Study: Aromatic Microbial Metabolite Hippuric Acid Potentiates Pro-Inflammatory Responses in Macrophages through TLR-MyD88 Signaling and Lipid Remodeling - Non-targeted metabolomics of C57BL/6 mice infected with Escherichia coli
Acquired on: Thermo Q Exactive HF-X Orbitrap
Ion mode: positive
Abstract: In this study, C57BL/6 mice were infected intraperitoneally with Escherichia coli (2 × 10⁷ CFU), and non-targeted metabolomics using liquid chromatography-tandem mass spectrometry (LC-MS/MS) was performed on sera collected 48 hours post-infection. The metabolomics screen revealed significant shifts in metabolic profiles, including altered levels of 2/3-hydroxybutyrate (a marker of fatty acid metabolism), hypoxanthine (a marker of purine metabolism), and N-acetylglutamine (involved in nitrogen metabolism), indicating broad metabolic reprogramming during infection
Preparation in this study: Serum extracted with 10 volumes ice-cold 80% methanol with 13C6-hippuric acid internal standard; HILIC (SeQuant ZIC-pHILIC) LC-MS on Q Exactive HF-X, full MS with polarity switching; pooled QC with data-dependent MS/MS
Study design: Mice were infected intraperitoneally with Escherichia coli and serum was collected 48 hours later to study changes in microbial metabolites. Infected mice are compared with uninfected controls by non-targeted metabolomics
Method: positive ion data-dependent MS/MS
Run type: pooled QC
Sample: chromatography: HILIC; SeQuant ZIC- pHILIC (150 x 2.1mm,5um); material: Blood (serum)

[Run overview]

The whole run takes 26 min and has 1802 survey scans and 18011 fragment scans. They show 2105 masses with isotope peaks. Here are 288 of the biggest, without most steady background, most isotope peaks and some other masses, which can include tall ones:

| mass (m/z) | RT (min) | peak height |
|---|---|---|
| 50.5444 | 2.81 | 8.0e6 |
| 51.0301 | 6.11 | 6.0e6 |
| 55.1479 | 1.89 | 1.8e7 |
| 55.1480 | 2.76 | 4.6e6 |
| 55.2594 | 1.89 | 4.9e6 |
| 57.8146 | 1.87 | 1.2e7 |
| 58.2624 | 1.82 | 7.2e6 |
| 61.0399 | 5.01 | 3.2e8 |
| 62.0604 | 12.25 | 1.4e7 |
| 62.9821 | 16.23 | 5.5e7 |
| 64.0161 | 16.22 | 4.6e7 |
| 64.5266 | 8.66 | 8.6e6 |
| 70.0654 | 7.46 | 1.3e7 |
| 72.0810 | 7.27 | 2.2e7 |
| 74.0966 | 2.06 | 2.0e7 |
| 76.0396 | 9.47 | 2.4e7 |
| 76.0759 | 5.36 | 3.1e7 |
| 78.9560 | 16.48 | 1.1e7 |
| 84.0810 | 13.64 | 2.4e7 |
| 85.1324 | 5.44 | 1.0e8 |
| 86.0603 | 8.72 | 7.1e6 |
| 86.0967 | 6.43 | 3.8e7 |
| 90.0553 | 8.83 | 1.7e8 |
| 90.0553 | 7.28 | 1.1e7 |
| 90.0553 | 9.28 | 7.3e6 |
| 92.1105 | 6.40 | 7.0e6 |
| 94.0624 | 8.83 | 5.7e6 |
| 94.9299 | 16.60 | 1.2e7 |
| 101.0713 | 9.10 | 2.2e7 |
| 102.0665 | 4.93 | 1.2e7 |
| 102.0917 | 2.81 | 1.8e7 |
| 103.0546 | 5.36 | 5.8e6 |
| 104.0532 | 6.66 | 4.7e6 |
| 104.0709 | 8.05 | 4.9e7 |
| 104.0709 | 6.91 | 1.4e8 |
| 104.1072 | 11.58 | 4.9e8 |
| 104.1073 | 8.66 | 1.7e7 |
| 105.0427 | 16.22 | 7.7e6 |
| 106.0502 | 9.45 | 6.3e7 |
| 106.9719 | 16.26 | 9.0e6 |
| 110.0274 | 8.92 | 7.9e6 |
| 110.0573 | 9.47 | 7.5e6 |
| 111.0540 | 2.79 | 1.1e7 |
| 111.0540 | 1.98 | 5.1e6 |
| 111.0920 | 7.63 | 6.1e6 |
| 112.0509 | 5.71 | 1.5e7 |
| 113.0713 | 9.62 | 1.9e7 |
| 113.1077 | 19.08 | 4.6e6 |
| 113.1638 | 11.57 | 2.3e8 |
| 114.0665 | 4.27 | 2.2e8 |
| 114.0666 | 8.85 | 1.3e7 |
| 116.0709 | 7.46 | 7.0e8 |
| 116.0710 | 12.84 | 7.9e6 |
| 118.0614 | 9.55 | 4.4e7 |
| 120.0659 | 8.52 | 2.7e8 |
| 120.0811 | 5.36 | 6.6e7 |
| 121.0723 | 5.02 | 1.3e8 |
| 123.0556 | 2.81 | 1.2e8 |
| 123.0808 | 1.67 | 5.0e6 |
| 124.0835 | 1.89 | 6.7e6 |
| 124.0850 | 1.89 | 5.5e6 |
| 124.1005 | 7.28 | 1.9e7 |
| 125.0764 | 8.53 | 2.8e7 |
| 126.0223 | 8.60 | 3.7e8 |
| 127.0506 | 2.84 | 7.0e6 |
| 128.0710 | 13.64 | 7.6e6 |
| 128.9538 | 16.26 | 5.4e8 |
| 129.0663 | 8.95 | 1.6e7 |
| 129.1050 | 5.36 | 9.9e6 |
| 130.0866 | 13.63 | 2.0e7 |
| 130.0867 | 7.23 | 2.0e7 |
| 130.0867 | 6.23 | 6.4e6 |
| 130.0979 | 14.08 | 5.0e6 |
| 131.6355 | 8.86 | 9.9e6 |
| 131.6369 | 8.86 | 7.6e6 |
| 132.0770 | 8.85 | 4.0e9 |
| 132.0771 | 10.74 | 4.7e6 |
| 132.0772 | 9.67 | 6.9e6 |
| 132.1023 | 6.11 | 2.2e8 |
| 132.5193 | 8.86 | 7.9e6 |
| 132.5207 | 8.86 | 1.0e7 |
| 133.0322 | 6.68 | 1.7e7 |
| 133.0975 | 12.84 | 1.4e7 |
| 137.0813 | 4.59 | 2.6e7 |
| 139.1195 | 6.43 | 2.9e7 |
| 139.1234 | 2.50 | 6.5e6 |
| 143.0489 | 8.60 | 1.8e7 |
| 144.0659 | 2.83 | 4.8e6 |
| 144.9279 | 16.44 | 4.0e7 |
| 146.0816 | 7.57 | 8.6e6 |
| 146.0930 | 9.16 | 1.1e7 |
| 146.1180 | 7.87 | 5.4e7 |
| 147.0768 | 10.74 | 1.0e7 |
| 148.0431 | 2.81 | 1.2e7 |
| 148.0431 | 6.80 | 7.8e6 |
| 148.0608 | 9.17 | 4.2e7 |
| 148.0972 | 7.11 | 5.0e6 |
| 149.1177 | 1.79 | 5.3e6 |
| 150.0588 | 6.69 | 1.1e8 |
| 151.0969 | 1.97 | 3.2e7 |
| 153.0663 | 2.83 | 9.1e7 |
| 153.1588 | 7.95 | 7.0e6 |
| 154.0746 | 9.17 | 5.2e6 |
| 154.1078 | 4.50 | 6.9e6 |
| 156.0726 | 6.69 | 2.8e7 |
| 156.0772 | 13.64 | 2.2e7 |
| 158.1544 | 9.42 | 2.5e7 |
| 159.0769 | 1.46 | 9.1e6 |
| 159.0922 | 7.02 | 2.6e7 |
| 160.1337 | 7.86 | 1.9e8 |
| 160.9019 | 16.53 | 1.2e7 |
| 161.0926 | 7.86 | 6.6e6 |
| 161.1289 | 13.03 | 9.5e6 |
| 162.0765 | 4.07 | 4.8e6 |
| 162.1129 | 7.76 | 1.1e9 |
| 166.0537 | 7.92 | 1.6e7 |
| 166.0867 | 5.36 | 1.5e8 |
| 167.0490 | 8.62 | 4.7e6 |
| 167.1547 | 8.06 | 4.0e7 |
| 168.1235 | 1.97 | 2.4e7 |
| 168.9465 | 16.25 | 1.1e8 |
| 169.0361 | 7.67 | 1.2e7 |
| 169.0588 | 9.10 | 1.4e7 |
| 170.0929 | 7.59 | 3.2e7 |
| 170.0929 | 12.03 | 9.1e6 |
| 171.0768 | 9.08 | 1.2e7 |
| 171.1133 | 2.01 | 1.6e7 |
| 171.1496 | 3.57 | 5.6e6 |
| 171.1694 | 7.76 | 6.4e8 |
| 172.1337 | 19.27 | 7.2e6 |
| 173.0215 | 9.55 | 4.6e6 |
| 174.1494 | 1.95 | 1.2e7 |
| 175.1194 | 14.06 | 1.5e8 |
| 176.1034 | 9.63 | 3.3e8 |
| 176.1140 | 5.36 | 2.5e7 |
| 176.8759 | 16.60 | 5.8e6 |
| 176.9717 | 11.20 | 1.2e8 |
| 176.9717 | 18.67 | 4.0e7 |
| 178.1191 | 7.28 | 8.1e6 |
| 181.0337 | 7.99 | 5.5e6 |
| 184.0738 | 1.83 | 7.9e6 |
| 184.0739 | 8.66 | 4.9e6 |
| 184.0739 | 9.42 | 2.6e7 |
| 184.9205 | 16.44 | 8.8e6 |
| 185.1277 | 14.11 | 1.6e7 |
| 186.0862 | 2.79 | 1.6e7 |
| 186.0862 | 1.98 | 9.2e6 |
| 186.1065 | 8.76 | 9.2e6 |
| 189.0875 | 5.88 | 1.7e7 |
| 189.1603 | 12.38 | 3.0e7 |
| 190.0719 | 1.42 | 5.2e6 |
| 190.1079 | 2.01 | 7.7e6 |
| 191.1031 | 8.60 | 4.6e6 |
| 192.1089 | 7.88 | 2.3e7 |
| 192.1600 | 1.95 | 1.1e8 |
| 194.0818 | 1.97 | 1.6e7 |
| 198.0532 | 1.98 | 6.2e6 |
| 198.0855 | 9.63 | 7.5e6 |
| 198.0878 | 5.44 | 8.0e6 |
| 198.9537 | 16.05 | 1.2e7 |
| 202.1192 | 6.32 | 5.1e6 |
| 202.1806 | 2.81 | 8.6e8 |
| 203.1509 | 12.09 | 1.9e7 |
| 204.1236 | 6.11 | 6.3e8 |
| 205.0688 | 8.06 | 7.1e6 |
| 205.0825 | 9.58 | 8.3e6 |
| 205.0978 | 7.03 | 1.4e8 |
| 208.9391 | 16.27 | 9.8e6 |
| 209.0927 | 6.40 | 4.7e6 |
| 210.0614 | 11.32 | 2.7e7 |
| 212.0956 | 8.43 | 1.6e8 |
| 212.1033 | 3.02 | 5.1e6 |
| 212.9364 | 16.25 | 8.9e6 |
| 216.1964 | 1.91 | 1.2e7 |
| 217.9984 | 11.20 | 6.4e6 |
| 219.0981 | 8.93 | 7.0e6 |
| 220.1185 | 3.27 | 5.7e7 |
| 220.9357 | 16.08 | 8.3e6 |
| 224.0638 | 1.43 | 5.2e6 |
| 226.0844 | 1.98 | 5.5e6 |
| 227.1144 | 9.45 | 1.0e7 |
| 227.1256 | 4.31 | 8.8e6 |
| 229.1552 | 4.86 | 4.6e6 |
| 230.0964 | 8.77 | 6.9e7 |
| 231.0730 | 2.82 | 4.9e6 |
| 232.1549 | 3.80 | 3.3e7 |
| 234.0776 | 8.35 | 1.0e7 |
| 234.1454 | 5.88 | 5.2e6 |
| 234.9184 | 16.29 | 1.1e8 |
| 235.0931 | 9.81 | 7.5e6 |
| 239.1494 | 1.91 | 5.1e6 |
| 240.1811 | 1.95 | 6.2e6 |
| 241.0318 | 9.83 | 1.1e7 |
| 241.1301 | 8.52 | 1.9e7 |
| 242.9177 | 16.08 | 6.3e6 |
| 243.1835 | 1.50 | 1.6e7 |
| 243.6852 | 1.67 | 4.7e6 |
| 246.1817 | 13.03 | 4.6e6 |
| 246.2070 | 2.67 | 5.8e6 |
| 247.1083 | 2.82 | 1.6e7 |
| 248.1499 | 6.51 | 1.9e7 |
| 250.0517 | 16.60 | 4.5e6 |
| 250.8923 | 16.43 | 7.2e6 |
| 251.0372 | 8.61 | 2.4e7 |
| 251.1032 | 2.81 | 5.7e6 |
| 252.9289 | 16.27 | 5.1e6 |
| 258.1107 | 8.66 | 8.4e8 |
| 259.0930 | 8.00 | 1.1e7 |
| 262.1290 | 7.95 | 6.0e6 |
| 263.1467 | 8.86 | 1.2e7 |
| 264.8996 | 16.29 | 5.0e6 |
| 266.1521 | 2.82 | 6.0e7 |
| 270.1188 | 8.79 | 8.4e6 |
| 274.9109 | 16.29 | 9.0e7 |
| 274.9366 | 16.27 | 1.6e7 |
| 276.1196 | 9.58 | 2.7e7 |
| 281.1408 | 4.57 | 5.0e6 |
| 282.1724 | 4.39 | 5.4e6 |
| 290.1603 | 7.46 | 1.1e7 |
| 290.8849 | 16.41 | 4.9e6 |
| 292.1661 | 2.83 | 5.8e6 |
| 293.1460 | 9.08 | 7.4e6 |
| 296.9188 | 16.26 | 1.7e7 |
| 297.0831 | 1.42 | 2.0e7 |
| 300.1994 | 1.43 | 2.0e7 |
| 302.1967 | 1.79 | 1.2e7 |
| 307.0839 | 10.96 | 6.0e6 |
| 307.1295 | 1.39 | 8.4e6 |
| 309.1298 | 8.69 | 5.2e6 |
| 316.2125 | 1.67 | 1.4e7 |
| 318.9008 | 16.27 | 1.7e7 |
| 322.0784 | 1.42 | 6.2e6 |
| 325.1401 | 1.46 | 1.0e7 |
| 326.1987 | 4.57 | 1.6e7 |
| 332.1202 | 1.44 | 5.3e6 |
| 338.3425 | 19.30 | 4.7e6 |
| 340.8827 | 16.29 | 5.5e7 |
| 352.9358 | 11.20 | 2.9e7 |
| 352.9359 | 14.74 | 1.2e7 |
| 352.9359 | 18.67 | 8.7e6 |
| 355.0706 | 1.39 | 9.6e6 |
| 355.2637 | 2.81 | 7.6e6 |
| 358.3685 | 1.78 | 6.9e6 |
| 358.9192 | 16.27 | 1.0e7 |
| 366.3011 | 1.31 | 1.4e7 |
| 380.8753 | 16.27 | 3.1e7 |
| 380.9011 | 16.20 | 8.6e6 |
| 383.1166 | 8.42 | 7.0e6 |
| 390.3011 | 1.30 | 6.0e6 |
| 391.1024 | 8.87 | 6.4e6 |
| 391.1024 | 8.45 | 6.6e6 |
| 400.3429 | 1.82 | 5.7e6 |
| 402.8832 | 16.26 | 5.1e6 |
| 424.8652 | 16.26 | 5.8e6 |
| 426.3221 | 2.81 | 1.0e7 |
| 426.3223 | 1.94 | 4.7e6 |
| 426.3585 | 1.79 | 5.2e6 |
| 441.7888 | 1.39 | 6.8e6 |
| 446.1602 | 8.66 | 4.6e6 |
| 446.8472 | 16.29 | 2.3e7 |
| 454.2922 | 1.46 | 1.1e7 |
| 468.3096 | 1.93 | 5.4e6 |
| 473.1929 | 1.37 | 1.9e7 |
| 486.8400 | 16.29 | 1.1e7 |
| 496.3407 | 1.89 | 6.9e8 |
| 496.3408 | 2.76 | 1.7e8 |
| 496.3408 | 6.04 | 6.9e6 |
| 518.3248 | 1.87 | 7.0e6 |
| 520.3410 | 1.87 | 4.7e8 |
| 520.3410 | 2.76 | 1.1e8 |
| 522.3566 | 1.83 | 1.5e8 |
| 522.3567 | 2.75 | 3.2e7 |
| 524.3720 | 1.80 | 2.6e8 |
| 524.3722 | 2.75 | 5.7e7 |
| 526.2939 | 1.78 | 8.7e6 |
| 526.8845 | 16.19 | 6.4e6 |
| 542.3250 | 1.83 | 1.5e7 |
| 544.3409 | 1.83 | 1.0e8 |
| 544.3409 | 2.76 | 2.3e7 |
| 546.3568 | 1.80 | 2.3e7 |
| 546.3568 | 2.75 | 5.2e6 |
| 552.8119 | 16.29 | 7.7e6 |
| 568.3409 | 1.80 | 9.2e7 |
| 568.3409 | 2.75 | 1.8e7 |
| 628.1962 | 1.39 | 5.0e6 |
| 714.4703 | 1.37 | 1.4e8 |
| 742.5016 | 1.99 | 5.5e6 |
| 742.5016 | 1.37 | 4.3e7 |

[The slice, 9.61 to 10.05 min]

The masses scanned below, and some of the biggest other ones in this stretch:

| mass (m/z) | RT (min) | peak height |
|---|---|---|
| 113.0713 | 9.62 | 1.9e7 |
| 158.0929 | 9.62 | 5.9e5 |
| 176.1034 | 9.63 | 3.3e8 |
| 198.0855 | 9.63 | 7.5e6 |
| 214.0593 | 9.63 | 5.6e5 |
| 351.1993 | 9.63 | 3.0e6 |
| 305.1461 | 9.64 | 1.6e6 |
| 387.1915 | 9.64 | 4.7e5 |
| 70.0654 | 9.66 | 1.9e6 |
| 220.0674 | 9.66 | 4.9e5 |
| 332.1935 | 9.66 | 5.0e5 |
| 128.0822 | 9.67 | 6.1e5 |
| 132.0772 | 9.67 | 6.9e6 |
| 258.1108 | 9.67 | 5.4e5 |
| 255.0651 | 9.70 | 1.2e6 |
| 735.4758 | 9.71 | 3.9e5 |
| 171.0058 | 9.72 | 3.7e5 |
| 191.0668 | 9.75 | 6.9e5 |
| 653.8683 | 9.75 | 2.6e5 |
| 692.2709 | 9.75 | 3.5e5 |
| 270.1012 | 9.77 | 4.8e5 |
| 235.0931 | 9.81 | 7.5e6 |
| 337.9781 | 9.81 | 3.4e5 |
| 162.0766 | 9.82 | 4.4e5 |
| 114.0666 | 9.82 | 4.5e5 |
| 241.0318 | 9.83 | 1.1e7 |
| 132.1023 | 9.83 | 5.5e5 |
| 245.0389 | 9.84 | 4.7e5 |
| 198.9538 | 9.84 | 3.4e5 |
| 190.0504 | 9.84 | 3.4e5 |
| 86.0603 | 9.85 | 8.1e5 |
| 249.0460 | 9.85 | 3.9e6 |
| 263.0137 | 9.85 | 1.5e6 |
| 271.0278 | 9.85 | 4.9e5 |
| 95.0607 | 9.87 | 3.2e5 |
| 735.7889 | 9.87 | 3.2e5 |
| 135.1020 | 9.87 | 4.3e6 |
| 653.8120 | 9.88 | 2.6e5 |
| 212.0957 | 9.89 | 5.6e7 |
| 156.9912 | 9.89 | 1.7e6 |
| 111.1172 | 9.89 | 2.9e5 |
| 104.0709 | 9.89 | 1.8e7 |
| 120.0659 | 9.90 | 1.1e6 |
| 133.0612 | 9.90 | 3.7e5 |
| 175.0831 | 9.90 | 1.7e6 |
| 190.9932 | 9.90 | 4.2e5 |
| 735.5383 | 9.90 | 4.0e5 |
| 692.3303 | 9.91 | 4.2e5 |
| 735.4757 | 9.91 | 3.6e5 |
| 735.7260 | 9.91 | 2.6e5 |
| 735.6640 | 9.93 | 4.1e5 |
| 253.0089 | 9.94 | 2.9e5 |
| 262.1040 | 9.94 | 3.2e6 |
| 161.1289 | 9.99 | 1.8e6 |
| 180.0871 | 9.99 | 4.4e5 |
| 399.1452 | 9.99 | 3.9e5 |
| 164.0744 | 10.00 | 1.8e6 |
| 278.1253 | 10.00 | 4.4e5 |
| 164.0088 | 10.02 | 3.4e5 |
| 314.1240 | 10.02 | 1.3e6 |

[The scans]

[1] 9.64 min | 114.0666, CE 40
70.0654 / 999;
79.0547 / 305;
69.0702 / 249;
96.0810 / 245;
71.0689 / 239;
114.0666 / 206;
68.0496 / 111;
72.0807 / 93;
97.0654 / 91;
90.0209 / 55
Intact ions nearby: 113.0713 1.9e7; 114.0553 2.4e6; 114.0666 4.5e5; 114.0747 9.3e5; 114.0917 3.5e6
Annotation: Ion formula C4H8N3O+; adduct and structure open. This ion alone may not settle the call. The spectrum may be mixed.

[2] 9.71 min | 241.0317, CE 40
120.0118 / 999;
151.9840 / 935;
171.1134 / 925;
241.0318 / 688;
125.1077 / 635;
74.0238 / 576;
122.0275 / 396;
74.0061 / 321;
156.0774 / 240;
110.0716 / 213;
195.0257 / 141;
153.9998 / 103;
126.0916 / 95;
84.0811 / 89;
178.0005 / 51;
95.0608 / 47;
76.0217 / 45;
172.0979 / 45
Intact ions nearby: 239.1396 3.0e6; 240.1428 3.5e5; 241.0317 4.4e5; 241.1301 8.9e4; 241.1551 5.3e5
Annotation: [M+H]+ of C6H12N2O4S2, probably Cystine, NC(CSSCC(N)C(=O)O)C(=O)O. Class: Carboxylic acids and derivatives. The spectrum may be mixed.
Peak formulas, by exact mass: m/z 241.0318 C6H13N2O4S2+ (precursor); m/z 195.0257 C5H11N2O2S2+ loss of CH2O2; m/z 178.0005 C5H8NO2S2+ loss of CH5NO2; m/z 153.9998 C3H8NO2S2+ loss of C3H5NO2; m/z 151.9840 C3H6NO2S2+ loss of C3H7NO2; m/z 122.0275 C3H8NO2S+; m/z 120.0118 C3H6NO2S+; m/z 95.0608 C5H7N2+; m/z 84.0811 C5H10N+; m/z 76.0217 C2H6NS+; m/z 74.0238 C2H4NO2+; m/z 74.0061 C2H4NS+
Candidates for C6H12N2O4S2 [M+H]+, with the chance of each: 0.86 Cystine, NC(CSSCC(N)C(=O)O)C(=O)O; 0.14 other

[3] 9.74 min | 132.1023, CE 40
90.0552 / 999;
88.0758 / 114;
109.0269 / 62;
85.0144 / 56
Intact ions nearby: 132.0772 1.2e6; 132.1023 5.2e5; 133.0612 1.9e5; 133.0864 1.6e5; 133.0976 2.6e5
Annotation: Likely formula C6H13NO2 ([M+H]+, ion C6H14NO2+). The spectrum may be mixed.
Peak formulas, by exact mass: m/z 90.0552 C3H8NO2+ loss of C3H6; m/z 88.0758 C4H10NO+ loss of C2H4O

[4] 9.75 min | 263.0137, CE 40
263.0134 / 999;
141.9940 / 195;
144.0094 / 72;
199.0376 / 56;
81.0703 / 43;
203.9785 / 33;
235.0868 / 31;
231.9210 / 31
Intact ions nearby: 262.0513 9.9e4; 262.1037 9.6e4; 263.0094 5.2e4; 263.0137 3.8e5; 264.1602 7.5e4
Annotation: Appears at about the same time as scan 2, and the two masses fit one molecule, C6H12N2O4S2, as [M+H]+ there and [M+Na]+ here. [M+Na]+ of C6H12N2O4S2; best candidate, uncertain: Cystine, NC(CSSCC(N)C(=O)O)C(=O)O. Class: Carboxylic acids and derivatives.
Peak formulas, by exact mass: m/z 263.0134 C6H12N2NaO4S2+ (precursor); m/z 203.9785 C6H6NO3S2+; m/z 144.0094 C3H7NNaO2S+; m/z 141.9940 C3H5NNaO2S+; m/z 81.0703 C6H9+
Candidates for C6H12N2O4S2 [M+Na]+, with the chance of each: 0.61 Cystine, NC(CSSCC(N)C(=O)O)C(=O)O; 0.39 other

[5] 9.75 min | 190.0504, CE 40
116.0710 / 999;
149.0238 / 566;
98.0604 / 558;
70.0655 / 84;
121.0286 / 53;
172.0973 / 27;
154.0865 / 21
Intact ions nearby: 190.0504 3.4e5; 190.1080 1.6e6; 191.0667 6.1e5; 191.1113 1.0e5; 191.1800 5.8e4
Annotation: Tentative composition C10H8NO3+. The spectrum may be mixed.

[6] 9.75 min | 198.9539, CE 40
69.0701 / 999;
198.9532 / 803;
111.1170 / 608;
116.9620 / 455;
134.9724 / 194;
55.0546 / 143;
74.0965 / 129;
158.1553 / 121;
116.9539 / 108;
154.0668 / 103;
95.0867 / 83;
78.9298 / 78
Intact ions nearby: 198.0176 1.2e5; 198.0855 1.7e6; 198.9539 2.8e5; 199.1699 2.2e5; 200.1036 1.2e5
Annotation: Ion formula CH6NaO6P2+; adduct and structure open. This scan alone may not settle the call. Some main peaks are unassigned, so the spectrum may be mixed. The spectrum may be mixed.

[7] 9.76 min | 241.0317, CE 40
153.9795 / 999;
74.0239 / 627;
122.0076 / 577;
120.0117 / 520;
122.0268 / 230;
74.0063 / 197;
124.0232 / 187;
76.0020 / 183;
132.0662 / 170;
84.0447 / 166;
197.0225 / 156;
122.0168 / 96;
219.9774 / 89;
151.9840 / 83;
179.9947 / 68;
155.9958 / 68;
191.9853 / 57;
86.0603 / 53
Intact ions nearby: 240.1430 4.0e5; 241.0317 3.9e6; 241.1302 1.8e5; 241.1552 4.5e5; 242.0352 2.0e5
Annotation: [M+H]+ of C6H12N2O4S2, probably Cystine, NC(CSSCC(N)C(=O)O)C(=O)O.

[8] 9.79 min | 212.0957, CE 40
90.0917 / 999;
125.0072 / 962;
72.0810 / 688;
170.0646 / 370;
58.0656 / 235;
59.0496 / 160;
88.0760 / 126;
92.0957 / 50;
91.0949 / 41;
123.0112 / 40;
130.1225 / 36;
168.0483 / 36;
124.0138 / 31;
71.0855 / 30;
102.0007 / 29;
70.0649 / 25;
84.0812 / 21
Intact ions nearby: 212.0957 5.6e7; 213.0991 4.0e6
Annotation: Likely formula C7H17NO4S ([M+H]+, ion C7H18NO4S+). Class: Organic sulfonic acids and derivatives.
Peak formulas, by exact mass: m/z 123.0112 C3H7O3S+ loss of C4H11NO; m/z 90.0917 C4H12NO+; m/z 88.0760 C4H10NO+; m/z 72.0810 C4H10N+; m/z 59.0496 C3H7O+; m/z 58.0656 C3H8N+
Candidates for C7H17NO4S [M+H]+, with the chance of each: 0.36 C[N+](C)(CCO)CCCS(=O)(=O)[O-]; 0.04 CCN(CCO)CCCS(=O)(=O)O (in silico); 0.60 other

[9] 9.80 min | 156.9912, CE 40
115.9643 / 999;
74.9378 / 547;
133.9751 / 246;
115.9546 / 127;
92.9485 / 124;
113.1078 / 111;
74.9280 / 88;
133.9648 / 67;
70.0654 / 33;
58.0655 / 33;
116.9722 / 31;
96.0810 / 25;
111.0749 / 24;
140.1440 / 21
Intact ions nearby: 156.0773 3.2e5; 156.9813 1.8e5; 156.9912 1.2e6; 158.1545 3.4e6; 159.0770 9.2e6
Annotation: Reads as inorganic or metal-containing ion.

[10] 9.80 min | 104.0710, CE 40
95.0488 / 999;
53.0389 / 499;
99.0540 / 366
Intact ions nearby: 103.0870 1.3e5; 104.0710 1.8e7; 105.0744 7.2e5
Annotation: Tentative composition C4H10NO2+. This scan alone may not settle the call. Some main peaks are unassigned, so the spectrum may be mixed.

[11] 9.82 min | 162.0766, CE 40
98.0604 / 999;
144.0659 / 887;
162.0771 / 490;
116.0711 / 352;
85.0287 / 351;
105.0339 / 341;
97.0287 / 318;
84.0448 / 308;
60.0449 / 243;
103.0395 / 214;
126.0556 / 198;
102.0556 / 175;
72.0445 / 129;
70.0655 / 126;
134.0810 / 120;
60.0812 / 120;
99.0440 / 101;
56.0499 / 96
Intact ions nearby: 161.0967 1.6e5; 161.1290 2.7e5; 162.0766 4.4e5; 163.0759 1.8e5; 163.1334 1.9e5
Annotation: Ion formula C6H12NO4+; adduct and structure open.
Peak formulas, by exact mass: m/z 162.0771 C6H12NO4+ (precursor); m/z 144.0659 C6H10NO3+ loss of H2O; m/z 134.0810 C5H12NO3+ loss of CO; m/z 126.0556 C6H8NO2+ loss of 2 H2O; m/z 116.0711 C5H10NO2+ loss of CH2O2; m/z 103.0395 C4H7O3+ loss of C2H5NO; m/z 102.0556 C4H8NO2+ loss of C2H4O2; m/z 99.0440 C5H7O2+ loss of CH5NO2; m/z 98.0604 C5H8NO+ loss of CH2O2 + H2O; m/z 97.0287 C5H5O2+; m/z 85.0287 C4H5O2+ loss of C2H7NO2; m/z 84.0448 C4H6NO+ loss of C2H6O3; m/z 72.0445 C3H6NO+ loss of C3H6O3; m/z 70.0655 C4H8N+ loss of C2H4O4; m/z 60.0812 C3H10N+; m/z 60.0449 C2H6NO+; m/z 56.0499 C3H6N+

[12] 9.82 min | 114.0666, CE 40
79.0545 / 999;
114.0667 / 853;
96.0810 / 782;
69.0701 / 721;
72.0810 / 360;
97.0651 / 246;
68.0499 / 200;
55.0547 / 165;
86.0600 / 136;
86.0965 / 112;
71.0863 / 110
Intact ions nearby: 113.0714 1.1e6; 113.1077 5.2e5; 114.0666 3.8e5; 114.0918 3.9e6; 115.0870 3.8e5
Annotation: Tentative composition C4H8N3O+. The call may need more than this one scan. The spectrum may be mixed.

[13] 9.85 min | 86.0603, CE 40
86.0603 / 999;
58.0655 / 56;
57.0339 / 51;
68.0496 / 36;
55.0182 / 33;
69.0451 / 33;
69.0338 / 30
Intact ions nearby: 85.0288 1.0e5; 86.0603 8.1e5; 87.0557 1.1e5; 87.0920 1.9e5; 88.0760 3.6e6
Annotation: Likely formula C4H7NO ([M+H]+, ion C4H8NO+).
Peak formulas, by exact mass: m/z 86.0603 C4H8NO+ (precursor); m/z 69.0338 C4H5O+ loss of NH3; m/z 68.0496 C4H6N+ loss of H2O; m/z 58.0655 C3H8N+ loss of CO; m/z 57.0339 C3H5O+ loss of CH3N; m/z 55.0182 C3H3O+ loss of CH5N
Candidates for C4H7NO [M+H]+, with the chance of each: 0.10 Methacrylamide, C=C(C)C(N)=O; 0.04 2-(aminomethyl)prop-2-enal, C=C(C=O)CN; 0.04 cyclopropanecarboxamide, NC(=O)C1CC1; 0.04 3-ethenyloxiran-2-amine, C=CC1OC1N; 0.78 other

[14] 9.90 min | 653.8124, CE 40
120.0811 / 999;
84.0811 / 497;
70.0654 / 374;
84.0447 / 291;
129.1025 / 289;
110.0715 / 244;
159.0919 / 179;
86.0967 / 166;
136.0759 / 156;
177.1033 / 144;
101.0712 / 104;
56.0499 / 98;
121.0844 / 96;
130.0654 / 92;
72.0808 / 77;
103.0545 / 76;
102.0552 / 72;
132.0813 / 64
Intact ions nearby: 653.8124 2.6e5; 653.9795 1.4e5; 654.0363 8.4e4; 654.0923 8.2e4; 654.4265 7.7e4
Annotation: Fragments with one fitting formula: 159.0919 C10H11N2+, 136.0759 C8H10NO+, 132.0813 C9H10N+, 130.0654 C9H8N+, 129.1025 C6H13N2O+, 120.0811 C8H10N+, 110.0715 C5H8N3+, 103.0545 C8H7+, 102.0552 C4H8NO2+, 101.0712 C4H9N2O+, 86.0967 C5H12N+, 84.0811 C5H10N+, 84.0447 C4H6NO+, 72.0808 C4H10N+, 70.0654 C4H8N+, 56.0499 C3H6N+. Often a marker: 159.0919 (tryptophan immonium), 136.0759 (tyrosine immonium), 120.0811 (phenylalanine immonium); isomers are possible. The spectrum may be mixed.

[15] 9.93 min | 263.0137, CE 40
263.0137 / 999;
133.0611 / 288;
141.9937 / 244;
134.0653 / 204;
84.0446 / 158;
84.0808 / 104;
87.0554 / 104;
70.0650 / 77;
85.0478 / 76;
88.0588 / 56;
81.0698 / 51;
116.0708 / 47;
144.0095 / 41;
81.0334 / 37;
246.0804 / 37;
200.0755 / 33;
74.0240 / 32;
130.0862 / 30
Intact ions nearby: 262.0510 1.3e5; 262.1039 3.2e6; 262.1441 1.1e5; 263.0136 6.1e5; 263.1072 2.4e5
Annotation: This mass peaks at the same time as that of scan 2, and the two masses fit one molecule, C6H12N2O4S2, as [M+H]+ there and [M+Na]+ here. [M+Na]+ of C6H12N2O4S2, probably Cystine, NC(CSSCC(N)C(=O)O)C(=O)O. Class: Carboxylic acids and derivatives. This ion alone may not settle the call.
Peak formulas, by exact mass: m/z 263.0137 C6H12N2NaO4S2+ (precursor); m/z 144.0095 C3H7NNaO2S+; m/z 141.9937 C3H5NNaO2S+; m/z 133.0611 C4H9N2O3+; m/z 130.0862 C6H12NO2+; m/z 116.0708 C5H10NO2+; m/z 87.0554 C3H7N2O+; m/z 84.0808 C5H10N+; m/z 84.0446 C4H6NO+; m/z 81.0698 C6H9+; m/z 81.0334 C5H5O+; m/z 74.0240 C2H4NO2+; m/z 70.0650 C4H8N+

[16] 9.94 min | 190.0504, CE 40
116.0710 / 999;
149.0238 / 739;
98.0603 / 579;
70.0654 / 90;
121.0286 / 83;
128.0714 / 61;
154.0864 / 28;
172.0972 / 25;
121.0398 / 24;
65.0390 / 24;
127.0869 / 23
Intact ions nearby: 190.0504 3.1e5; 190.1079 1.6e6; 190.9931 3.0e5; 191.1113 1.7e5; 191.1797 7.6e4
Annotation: Tentative composition C10H8NO3+. The spectrum may be mixed.

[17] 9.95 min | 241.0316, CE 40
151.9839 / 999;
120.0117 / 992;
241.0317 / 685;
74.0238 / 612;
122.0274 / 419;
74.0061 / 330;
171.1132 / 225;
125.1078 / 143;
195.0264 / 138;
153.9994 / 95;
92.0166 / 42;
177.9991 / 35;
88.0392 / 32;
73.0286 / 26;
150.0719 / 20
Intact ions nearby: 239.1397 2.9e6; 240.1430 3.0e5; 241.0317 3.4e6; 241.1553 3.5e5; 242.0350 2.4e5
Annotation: Neutral formula C6H12N2O4S2 ([M+H]+); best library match Cystine, SMILES NC(CSSCC(N)C(=O)O)C(=O)O. Class: Organic acids and derivatives / Carboxylic acids and derivatives.
Peak formulas, by exact mass: m/z 241.0317 C6H13N2O4S2+ (precursor); m/z 195.0264 C5H11N2O2S2+ loss of CH2O2; m/z 177.9991 C5H8NO2S2+ loss of CH5NO2; m/z 153.9994 C3H8NO2S2+ loss of C3H5NO2; m/z 151.9839 C3H6NO2S2+ loss of C3H7NO2; m/z 122.0274 C3H8NO2S+; m/z 120.0117 C3H6NO2S+; m/z 92.0166 C2H6NOS+; m/z 88.0392 C3H6NO2+; m/z 74.0238 C2H4NO2+; m/z 74.0061 C2H4NS+; m/z 73.0286 C3H5O2+

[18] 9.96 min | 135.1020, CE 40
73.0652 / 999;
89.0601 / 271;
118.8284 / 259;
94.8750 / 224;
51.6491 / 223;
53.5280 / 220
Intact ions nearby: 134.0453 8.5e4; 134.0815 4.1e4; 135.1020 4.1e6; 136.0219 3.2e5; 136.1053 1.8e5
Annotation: [M+H]+ of C6H14O3; best candidate, uncertain: 2-(2-Ethoxyethoxy)ethanol, CCOCCOCCO. Class: Organooxygen compounds.
Peak formulas, by exact mass: m/z 89.0601 C4H9O2+ loss of C2H6O; m/z 73.0652 C4H9O+ loss of C2H6O2
Candidates for C6H14O3 [M+H]+, with the chance of each: 0.60 2-(2-Ethoxyethoxy)ethanol, CCOCCOCCO; 0.40 other

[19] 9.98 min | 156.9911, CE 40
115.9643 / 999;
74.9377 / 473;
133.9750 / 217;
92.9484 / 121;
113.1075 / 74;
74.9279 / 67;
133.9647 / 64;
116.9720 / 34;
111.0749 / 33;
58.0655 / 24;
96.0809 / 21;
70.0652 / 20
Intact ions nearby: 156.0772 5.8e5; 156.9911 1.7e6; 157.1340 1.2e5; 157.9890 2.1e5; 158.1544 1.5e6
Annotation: Reads as inorganic or metal-containing ion.

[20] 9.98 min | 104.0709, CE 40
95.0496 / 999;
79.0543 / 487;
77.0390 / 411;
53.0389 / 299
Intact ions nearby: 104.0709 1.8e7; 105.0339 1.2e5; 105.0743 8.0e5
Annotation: Tentative composition C4H10NO2+. Some main peaks are unassigned, so the spectrum may be mixed.

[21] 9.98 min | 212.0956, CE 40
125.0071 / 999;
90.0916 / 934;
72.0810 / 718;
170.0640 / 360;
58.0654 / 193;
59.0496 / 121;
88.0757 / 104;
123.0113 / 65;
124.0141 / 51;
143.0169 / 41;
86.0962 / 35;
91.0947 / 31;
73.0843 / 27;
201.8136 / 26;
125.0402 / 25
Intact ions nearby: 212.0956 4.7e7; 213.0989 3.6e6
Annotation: Likely formula C7H17NO4S ([M+H]+, ion C7H18NO4S+).
Peak formulas, by exact mass: m/z 123.0113 C3H7O3S+ loss of C4H11NO; m/z 90.0916 C4H12NO+; m/z 88.0757 C4H10NO+; m/z 72.0810 C4H10N+; m/z 59.0496 C3H7O+; m/z 58.0654 C3H8N+
Candidates for C7H17NO4S [M+H]+, with the chance of each: 0.36 C[N+](C)(CCO)CCCS(=O)(=O)[O-]; 0.04 CCN(CCO)CCCS(=O)(=O)O (in silico); 0.60 other

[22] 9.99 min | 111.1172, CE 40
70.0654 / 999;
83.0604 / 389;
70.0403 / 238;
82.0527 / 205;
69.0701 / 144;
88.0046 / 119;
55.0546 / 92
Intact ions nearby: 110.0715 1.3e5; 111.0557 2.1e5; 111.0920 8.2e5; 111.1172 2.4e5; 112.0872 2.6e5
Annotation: Fragments with one fitting formula: 69.0701 C5H9+, 55.0546 C4H7+. The spectrum may be mixed.

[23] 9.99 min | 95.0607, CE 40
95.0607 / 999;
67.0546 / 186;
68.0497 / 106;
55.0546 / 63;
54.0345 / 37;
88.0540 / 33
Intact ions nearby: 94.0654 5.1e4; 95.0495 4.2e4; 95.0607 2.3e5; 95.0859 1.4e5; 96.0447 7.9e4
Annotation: Likely formula C5H6N2 ([M+H]+, ion C5H7N2+).

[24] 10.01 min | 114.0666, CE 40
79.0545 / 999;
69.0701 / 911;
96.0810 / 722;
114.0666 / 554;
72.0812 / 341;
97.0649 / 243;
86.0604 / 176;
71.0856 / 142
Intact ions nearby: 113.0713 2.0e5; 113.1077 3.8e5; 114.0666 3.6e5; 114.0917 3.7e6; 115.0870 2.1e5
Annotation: Ion formula C4H8N3O+; adduct and structure open. This ion alone may not settle the call. The spectrum may be mixed.

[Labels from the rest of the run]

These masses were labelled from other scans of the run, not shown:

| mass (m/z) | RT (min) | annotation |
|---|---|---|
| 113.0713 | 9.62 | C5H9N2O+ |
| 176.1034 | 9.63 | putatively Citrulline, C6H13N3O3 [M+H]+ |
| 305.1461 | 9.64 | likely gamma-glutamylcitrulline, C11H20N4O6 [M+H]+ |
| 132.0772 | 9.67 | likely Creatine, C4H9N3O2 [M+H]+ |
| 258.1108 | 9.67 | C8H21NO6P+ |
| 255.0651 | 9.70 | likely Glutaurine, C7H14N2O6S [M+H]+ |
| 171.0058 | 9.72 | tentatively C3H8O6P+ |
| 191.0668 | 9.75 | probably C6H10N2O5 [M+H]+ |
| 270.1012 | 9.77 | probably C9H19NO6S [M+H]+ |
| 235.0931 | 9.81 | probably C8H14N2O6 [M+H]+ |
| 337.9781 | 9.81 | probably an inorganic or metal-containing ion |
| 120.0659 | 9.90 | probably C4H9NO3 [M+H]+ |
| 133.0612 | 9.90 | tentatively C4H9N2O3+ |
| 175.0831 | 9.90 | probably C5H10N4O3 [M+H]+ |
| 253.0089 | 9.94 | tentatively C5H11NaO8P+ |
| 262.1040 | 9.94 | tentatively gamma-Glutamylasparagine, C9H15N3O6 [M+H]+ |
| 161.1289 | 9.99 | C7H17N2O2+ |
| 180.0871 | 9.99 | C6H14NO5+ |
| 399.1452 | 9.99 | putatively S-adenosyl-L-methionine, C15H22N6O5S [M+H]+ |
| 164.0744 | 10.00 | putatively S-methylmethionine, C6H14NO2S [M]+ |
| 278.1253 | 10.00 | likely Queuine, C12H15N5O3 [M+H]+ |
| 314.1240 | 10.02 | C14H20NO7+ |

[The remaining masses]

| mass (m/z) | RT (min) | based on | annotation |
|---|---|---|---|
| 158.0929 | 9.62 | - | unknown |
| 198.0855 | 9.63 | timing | probably [M+Na]+ of the molecule that gives 176.1034 (putatively Citrulline) |
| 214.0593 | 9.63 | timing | probably [M+K]+ of the molecule that gives 176.1034 (putatively Citrulline) |
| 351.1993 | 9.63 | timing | probably [2M+H]+ of the molecule that gives 176.1034 (putatively Citrulline) |
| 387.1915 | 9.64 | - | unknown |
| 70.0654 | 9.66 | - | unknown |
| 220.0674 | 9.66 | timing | probably [M+2Na-H]+ of the molecule that gives 176.1034 (putatively Citrulline) |
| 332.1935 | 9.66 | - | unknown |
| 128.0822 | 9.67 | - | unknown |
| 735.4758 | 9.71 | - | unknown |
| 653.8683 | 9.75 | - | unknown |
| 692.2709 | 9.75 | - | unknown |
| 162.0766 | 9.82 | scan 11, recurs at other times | C6H12NO4+ (perhaps background, or a peak's tail) |
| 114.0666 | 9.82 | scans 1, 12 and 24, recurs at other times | probably C4H8N3O+ (the spectrum may be mixed) (perhaps background, or a peak's tail) |
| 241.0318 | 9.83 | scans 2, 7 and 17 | likely Cystine, C6H12N2O4S2 [M+H]+ (the spectrum may be mixed) |
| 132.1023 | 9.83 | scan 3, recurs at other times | probably C6H13NO2 [M+H]+ (the spectrum may be mixed) (perhaps background, or a peak's tail) |
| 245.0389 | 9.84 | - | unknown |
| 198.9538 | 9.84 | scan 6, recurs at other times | probably CH6NaO6P2+ (the spectrum may be mixed) (perhaps background, or a peak's tail) |
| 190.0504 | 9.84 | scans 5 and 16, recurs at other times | tentatively C10H8NO3+ (the spectrum may be mixed) (perhaps background, or a peak's tail) |
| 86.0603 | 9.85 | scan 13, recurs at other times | probably C4H7NO [M+H]+ (perhaps background, or a peak's tail) |
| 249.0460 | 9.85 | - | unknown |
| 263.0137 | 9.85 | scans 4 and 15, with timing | probably [M+Na]+ of the molecule that gives 241.0318 (likely Cystine) |
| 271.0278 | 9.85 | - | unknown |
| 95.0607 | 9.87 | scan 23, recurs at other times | probably C5H6N2 [M+H]+ (perhaps background, or a peak's tail) |
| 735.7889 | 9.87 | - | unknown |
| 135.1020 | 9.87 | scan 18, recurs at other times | tentatively 2-(2-Ethoxyethoxy)ethanol, C6H14O3 [M+H]+, usually a lab contaminant (perhaps background, or a peak's tail) |
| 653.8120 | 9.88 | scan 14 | unknown |
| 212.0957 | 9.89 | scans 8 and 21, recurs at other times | probably C7H17NO4S [M+H]+ (perhaps background, or a peak's tail) |
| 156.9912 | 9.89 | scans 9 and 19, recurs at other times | probably an inorganic or metal-containing ion (perhaps background, or a peak's tail) |
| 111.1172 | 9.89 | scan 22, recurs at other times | unknown (perhaps background, or a peak's tail) |
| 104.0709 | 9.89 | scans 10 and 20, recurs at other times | tentatively C4H10NO2+ (the spectrum may be mixed) (perhaps background, or a peak's tail) |
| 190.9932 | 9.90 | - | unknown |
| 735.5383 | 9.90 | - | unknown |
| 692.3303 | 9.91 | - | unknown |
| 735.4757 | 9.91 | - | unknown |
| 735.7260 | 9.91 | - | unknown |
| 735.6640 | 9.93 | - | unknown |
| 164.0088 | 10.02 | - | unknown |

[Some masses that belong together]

- At 9.63 min, 5 masses probably come from one molecule, putatively Citrulline (C6H13N3O3): 176.1034 [M+H]+, 198.0855 [M+Na]+, 214.0593 [M+K]+, 220.0674 [M+2Na-H]+ and 351.1993 [2M+H]+.
- At 9.83 min, 2 masses probably come from one molecule, likely Cystine (C6H12N2O4S2): 241.0318 [M+H]+ and 263.0137 [M+Na]+.